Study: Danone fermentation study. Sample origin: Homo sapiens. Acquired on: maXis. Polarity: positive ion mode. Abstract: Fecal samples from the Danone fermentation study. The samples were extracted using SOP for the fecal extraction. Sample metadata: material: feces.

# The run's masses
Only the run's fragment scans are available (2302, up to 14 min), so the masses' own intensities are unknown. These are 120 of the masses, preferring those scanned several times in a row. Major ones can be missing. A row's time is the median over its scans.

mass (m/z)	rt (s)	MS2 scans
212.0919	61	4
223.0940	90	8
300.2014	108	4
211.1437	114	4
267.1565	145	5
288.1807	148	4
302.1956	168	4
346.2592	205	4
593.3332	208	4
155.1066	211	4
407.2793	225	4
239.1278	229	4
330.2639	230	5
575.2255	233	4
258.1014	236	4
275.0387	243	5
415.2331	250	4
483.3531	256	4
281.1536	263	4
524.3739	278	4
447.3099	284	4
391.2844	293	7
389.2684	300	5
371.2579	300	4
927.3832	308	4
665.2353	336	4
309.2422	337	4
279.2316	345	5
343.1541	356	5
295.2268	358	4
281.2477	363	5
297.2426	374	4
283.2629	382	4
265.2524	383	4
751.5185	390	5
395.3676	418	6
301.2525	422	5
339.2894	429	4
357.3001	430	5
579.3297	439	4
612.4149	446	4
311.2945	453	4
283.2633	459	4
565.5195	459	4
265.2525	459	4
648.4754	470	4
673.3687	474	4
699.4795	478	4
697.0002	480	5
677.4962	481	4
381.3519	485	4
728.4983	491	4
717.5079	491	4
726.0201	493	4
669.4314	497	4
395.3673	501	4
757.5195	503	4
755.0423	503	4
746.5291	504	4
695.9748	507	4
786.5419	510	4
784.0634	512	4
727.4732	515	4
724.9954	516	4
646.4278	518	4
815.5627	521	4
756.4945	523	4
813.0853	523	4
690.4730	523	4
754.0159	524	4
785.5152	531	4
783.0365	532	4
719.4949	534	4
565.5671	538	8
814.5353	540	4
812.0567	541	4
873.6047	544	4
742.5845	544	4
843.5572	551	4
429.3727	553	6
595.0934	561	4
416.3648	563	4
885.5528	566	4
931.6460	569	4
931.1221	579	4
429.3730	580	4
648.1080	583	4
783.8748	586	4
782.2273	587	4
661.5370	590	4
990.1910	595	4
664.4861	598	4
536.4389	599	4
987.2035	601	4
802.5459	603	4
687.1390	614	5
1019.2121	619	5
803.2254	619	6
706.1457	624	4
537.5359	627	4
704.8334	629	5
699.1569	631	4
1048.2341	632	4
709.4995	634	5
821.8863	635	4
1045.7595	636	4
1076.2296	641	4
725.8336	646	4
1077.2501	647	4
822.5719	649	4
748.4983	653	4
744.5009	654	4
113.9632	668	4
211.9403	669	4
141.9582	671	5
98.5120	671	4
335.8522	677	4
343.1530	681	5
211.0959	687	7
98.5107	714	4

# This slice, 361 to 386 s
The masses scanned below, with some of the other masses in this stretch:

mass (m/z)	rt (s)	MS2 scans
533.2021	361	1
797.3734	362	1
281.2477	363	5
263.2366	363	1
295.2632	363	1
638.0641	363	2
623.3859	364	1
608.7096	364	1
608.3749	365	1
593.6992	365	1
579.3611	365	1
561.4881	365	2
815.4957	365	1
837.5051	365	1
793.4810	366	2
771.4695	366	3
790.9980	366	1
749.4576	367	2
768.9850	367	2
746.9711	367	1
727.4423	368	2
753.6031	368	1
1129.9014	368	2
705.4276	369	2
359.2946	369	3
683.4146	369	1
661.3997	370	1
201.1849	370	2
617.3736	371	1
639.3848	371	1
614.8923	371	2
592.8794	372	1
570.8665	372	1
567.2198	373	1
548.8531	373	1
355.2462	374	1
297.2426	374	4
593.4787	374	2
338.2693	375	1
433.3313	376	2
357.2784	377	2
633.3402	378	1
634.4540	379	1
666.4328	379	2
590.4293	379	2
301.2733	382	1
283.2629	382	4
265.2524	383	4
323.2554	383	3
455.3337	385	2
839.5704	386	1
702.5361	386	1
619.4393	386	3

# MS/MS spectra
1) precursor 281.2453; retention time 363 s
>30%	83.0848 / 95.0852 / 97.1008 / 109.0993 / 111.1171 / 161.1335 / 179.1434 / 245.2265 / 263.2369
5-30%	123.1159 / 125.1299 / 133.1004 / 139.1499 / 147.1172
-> C18H33O2+; most likely C18H32O2 as [M+H]+. No structure assigned. Class: Fatty Acyls.
Annotated peaks:
m/z 83.0848 C6H11+
m/z 95.0852 C7H11+
m/z 97.1008 C7H13+
m/z 111.1171 C8H15+
m/z 123.1159 C9H15+
m/z 133.1004 C10H13+
m/z 147.1172 C11H15+
m/z 179.1434 C12H19O+
m/z 245.2265 C18H29+ (2 H2O lost)
m/z 263.2369 C18H31O+ (H2O lost)

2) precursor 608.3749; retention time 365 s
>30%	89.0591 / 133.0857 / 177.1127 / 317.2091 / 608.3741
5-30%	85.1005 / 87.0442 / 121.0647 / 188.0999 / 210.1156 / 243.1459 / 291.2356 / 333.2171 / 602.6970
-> Fragments with one fitting formula: 133.0857 C6H13O3+, 121.0647 C8H9O+, 89.0591 C4H9O2+, 87.0442 C4H7O2+, 85.1005 C6H13+. Commonly read as 133.0857 (polyethylene glycol unit), 89.0591 (polyethylene glycol unit), though other structures fit. No confident formula. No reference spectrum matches.

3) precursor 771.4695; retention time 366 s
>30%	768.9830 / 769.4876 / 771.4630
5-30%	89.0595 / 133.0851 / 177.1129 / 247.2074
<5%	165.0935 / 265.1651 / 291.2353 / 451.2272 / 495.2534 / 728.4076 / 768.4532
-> Fragments with one fitting formula: 89.0595 C4H9O2+. Commonly read as 89.0595 (polyethylene glycol unit), though other structures fit. No confident formula. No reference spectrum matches.

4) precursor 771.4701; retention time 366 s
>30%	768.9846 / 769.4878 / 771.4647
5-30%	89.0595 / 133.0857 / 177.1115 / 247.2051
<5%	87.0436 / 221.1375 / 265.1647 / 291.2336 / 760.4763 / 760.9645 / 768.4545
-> Fragments with one fitting formula: 133.0857 C6H13O3+, 89.0595 C4H9O2+, 87.0436 C4H7O2+. Commonly read as 133.0857 (polyethylene glycol unit), though other structures fit. No confident formula. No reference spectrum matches.

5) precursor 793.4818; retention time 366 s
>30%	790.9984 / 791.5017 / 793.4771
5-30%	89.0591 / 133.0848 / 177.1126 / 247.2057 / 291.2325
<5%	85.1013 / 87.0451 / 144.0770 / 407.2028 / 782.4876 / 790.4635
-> Fragments with one fitting formula: 89.0591 C4H9O2+, 85.1013 C6H13+. Commonly read as 89.0591 (polyethylene glycol unit), though other structures fit. No confident formula. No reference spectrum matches.

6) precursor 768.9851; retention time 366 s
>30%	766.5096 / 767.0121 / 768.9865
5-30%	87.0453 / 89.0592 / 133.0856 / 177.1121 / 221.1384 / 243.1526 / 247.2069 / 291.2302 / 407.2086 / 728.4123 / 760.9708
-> Fragments with one fitting formula: 89.0592 C4H9O2+. Commonly read as 89.0592 (polyethylene glycol unit), though other structures fit. No confident formula. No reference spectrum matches.

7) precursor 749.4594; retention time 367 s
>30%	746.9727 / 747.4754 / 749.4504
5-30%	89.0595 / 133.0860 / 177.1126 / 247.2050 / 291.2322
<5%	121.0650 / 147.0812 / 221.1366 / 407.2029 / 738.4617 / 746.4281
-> Fragments with one fitting formula: 133.0860 C6H13O3+, 121.0650 C8H9O+, 89.0595 C4H9O2+. Commonly read as 133.0860 (polyethylene glycol unit), 89.0595 (polyethylene glycol unit), though other structures fit. No confident formula. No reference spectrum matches.

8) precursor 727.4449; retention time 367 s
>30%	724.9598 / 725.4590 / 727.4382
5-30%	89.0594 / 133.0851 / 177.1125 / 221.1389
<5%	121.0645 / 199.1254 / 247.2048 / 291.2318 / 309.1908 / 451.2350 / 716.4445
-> Fragments with one fitting formula: 89.0594 C4H9O2+. Commonly read as 89.0594 (polyethylene glycol unit), though other structures fit. No confident formula. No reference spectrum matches.

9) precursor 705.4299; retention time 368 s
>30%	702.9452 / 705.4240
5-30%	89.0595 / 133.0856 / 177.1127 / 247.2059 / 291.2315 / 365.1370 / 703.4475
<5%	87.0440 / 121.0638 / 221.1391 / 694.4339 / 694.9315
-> Fragments with one fitting formula: 89.0595 C4H9O2+, 87.0440 C4H7O2+. Commonly read as 89.0595 (polyethylene glycol unit), though other structures fit. No confident formula. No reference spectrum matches.

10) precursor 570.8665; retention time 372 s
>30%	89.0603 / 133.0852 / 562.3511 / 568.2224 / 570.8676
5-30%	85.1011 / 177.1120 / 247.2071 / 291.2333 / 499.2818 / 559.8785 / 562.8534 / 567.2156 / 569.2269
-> Fragments with one fitting formula: 89.0603 C4H9O2+, 85.1011 C6H13+. Commonly read as 89.0603 (polyethylene glycol unit), though other structures fit. No confident formula. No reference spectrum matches.

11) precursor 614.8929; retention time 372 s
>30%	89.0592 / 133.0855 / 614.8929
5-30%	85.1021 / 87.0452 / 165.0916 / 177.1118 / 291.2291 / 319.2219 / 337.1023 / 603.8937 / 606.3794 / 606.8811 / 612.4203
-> Fragments with one fitting formula: 89.0592 C4H9O2+. Commonly read as 89.0592 (polyethylene glycol unit), though other structures fit. No confident formula. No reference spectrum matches.

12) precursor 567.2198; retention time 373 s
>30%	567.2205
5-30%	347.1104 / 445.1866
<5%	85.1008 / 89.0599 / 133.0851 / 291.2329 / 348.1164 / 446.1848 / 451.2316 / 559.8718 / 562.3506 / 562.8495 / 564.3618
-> [M+Na]+ of C29H36O10; a weak lead is 10-Deacetylbaccatin III, CC(=O)OC12COC1CC(O)C1(C)C(=O)C(O)C3=C(C)C(O)CC(O)(C(OC(=O)c4ccccc4)C21)C3(C)C or something close to it.
Annotated peaks:
m/z 85.1008 C6H13+
m/z 89.0599 C4H9O2+
m/z 133.0851 C6H13O3+
m/z 445.1866 C24H29O8+
m/z 567.2205 precursor
Structure candidates for C29H36O10 [M+Na]+, most likely first:
10-Deacetylbaccatin III, CC(=O)OC12COC1CC(O)C1(C)C(=O)C(O)C3=C(C)C(O)CC(O)(C(OC(=O)c4ccccc4)C21)C3(C)C 50%
CC(=O)OC1C(=O)C2(C)C(O)CC3OCC3(O)C2C(OC(=O)c2ccccc2)C2(O)CC(O)C(C)=C1C2(C)C 4%
CC(=O)OC1(C2C(C)=C(O)C(=O)C3=C(C)C(O)CC(O)(C2OC(=O)c2ccccc2)C3(C)C)COC1CCO 4%
Tasumatrol I(rel), CC(=O)OCC1(O)C(O)CC(O)C2(C)C1C(OC(=O)c1ccccc1)C13CCC(C)=C1C2(O)C(=O)OC3(C)C 3%
not listed 39%

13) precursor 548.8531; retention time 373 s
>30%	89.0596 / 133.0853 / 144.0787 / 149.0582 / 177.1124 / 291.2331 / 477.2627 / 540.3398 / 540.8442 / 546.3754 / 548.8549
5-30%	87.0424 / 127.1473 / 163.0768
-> Fragments with one fitting formula: 127.1473 C9H19+, 89.0596 C4H9O2+. Commonly read as 89.0596 (polyethylene glycol unit), though other structures fit. No confident formula. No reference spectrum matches.

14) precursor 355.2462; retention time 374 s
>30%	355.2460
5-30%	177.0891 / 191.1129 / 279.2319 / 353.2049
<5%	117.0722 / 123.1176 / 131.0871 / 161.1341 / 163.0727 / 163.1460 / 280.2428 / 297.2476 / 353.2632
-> No confident formula. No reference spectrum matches.

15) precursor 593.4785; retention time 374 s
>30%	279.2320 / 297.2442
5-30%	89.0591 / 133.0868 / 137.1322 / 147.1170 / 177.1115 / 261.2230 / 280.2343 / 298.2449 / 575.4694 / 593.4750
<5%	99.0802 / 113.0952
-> The ion is C36H65O6+. This scan alone may not settle the call.
Annotated peaks:
m/z 99.0802 C6H11O+
m/z 113.0952 C7H13O+
m/z 137.1322 C10H17+
m/z 147.1170 C11H15+
m/z 279.2320 C18H31O2+
m/z 593.4750 precursor

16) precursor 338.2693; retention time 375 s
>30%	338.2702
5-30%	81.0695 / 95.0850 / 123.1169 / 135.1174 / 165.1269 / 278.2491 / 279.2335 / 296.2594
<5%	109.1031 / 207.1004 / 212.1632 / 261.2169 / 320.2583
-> The ion is C20H36NO3+. Another ion of the same compound would help confirm this.

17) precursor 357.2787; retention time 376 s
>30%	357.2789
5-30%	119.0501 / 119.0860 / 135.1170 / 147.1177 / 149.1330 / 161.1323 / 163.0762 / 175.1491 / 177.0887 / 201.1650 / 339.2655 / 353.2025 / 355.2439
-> The ion is C24H37O2+.

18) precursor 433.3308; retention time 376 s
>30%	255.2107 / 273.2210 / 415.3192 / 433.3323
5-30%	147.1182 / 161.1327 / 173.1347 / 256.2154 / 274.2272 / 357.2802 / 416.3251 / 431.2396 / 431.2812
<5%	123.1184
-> The ion is C27H45O4+. This scan alone may not settle the call.
Annotated peaks:
m/z 161.1327 C12H17+
m/z 255.2107 C19H27+
m/z 273.2210 C19H29O+
m/z 415.3192 C27H43O3+ (H2O lost)
m/z 433.3323 precursor
Structure candidates for C27H44O4 [M+H]+, most likely first:
CC1COC(C2(O)OC3CC4C5CCC6CC(O)CCC6(C)C5CCC4(C)C3C2C)C1 13%
CC1COC2(OC3CC4C5CCC6CC(O)CCC6(C)C5CCC4(C)C3C2C)C1CO 10%
Barbourgenin, CC1C2C(CC3C4CCC5CC(O)CCC5(C)C4CCC32C)OC12CCC(CO)CO2 4%
CC1COC2(OC3CC4C5CCC6CC(O)CCC6(C)C5CCC4(C)C3C2C)C(O)C1 4%
not listed 69%

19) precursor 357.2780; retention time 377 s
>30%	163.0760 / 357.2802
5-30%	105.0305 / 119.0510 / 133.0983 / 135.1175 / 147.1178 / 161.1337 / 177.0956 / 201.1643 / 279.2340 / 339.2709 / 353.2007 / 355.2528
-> Best ion formula, uncertain: C24H37O2+.

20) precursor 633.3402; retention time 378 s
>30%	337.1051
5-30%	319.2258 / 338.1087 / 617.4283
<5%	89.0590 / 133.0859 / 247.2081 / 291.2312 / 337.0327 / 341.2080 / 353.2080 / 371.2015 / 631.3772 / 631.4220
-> Best ion formula, uncertain: C36H50NaO8+.
Annotated peaks:
m/z 319.2258 C20H31O3+

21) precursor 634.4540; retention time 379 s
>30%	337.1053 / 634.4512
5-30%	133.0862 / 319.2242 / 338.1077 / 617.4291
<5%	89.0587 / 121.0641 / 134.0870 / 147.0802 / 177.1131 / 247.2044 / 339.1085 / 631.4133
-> Best ion formula, uncertain: C33H64NO10+. This scan alone may not settle the call.

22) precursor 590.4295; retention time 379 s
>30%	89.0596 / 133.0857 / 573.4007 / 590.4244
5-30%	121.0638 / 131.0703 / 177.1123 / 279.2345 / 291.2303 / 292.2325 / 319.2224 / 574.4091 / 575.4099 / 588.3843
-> Tentatively CCCCCCCCCc1ccc(OCCOCCOCCOCCOCCOCCOCCOCCO)cc1 (C31H56O9, [M+NH4]+). This scan alone may not settle the call.
Annotated peaks:
m/z 121.0638 C8H9O+
m/z 131.0703 C6H11O3+
m/z 291.2303 C19H31O2+
m/z 573.4007 C31H57O9+ (NH3 lost)
m/z 590.4244 precursor
Structure candidates for C31H56O9 [M+NH4]+, most likely first:
CCCCCCCCCc1ccc(OCCOCCOCCOCCOCCOCCOCCOCCO)cc1 60%
not listed 40%

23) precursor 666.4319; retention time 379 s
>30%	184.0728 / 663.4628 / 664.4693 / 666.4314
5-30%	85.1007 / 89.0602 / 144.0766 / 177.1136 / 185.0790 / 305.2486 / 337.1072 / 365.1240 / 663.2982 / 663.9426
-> The ion is C33H65NO10P+. This scan alone may not settle the call.

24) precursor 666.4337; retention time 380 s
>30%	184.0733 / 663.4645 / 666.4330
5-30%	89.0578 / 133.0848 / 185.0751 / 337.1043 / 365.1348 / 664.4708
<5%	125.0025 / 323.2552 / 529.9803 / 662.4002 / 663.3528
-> Likely the lipid PC 25:1;O2 (C33H64NO10P, [M+H]+). This scan alone may not settle the call.
Annotated peaks:
m/z 133.0848 C6H13O3+
m/z 184.0733 C5H15NO4P+
m/z 337.1043 C13H22O8P+
m/z 365.1348 C15H26O8P+
m/z 666.4330 precursor

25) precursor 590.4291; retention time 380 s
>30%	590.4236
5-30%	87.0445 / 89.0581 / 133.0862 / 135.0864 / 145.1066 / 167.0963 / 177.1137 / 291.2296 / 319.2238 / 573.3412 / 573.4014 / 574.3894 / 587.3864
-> Best ion formula, uncertain: C31H60NO9+. This scan alone may not settle the call.

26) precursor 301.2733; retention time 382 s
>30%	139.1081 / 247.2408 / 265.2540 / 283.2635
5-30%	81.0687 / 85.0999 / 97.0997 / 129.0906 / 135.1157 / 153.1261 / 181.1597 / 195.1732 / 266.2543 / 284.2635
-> The ion is C18H37O3+. This scan alone may not settle the call.

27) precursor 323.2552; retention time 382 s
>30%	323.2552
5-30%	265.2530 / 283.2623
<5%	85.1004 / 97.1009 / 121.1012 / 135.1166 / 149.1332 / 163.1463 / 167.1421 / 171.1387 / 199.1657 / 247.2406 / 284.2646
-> Best ion formula, uncertain: C18H36NaO3+.
Annotated peaks:
m/z 85.1004 C6H13+
m/z 97.1009 C7H13+
m/z 121.1012 C9H13+
m/z 135.1166 C10H15+
m/z 167.1421 C11H19O+
m/z 247.2406 C18H31+
m/z 265.2530 C18H33O+
m/z 283.2623 C18H35O2+ (HNaO lost)
m/z 323.2552 precursor

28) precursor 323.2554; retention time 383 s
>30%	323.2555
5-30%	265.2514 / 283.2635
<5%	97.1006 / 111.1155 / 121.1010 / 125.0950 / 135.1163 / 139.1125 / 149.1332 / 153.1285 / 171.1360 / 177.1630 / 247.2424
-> Best ion formula, uncertain: C18H36NaO3+.
Annotated peaks:
m/z 97.1006 C7H13+
m/z 121.1010 C9H13+
m/z 125.0950 C8H13O+
m/z 135.1163 C10H15+
m/z 177.1630 C13H21+
m/z 247.2424 C18H31+
m/z 265.2514 C18H33O+
m/z 283.2635 C18H35O2+ (HNaO lost)
m/z 323.2555 precursor

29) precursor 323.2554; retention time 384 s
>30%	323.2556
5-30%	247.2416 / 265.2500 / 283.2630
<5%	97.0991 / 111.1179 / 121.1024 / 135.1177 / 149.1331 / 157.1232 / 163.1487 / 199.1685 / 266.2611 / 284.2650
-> Best ion formula, uncertain: C18H36NaO3+.
Annotated peaks:
m/z 149.1331 C11H17+
m/z 163.1487 C12H19+
m/z 199.1685 C12H23O2+
m/z 247.2416 C18H31+
m/z 265.2500 C16H34NaO+ (C2H2O2 lost)
m/z 283.2630 C18H35O2+ (HNaO lost)
m/z 323.2556 precursor

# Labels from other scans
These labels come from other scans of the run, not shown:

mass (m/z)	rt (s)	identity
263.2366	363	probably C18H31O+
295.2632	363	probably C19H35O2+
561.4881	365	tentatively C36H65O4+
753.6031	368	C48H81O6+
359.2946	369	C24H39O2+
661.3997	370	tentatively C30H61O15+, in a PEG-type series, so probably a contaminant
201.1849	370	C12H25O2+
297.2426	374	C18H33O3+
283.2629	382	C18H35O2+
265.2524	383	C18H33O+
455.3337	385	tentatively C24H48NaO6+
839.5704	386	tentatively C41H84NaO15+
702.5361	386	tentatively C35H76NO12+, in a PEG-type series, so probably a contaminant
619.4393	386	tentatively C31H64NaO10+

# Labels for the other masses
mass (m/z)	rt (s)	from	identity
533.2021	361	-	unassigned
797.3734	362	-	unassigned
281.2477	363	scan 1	probably C18H32O2 [M+H]+
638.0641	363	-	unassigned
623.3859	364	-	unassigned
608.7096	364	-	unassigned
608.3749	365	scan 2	unassigned
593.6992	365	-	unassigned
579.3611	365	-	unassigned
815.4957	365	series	probably a PEG-type polymer or detergent, in a series 44.026 Da apart in neutral mass
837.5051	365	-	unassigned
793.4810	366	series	probably a PEG-type polymer or detergent, in a series 44.026 Da apart in neutral mass
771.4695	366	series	probably a PEG-type polymer or detergent, in a series 44.026 Da apart in neutral mass
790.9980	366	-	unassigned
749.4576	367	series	probably a PEG-type polymer or detergent, in a series 44.026 Da apart in neutral mass
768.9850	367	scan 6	unassigned
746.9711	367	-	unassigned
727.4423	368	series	probably a PEG-type polymer or detergent, in a series 44.026 Da apart in neutral mass
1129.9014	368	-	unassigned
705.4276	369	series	probably a PEG-type polymer or detergent, in a series 44.026 Da apart in neutral mass
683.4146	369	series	probably a PEG-type polymer or detergent, in a series 44.026 Da apart in neutral mass
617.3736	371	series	probably a PEG-type polymer or detergent, in a series 44.026 Da apart in neutral mass
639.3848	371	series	probably a PEG-type polymer or detergent, in a series 44.026 Da apart in neutral mass
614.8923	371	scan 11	unassigned
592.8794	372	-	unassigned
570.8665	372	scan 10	unassigned
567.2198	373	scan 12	tentatively 10-Deacetylbaccatin III or an isomer, C29H36O10 [M+Na]+
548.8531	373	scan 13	unassigned
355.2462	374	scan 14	unassigned
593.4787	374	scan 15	probably C36H65O6+
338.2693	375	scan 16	probably C20H36NO3+
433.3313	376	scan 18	probably C27H45O4+
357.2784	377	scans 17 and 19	probably C24H37O2+
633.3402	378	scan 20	tentatively C36H50NaO8+
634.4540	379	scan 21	tentatively C33H64NO10+
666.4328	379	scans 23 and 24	likely PC 25:1;O2, C33H64NO10P [M+H]+
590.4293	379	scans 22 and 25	tentatively CCCCCCCCCc1ccc(OCCOCCOCCOCCOCCOCCOCCOCCO)cc1, C31H56O9 [M+NH4]+, usually a lab contaminant
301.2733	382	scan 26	probably C18H37O3+
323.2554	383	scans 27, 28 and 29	tentatively C18H36NaO3+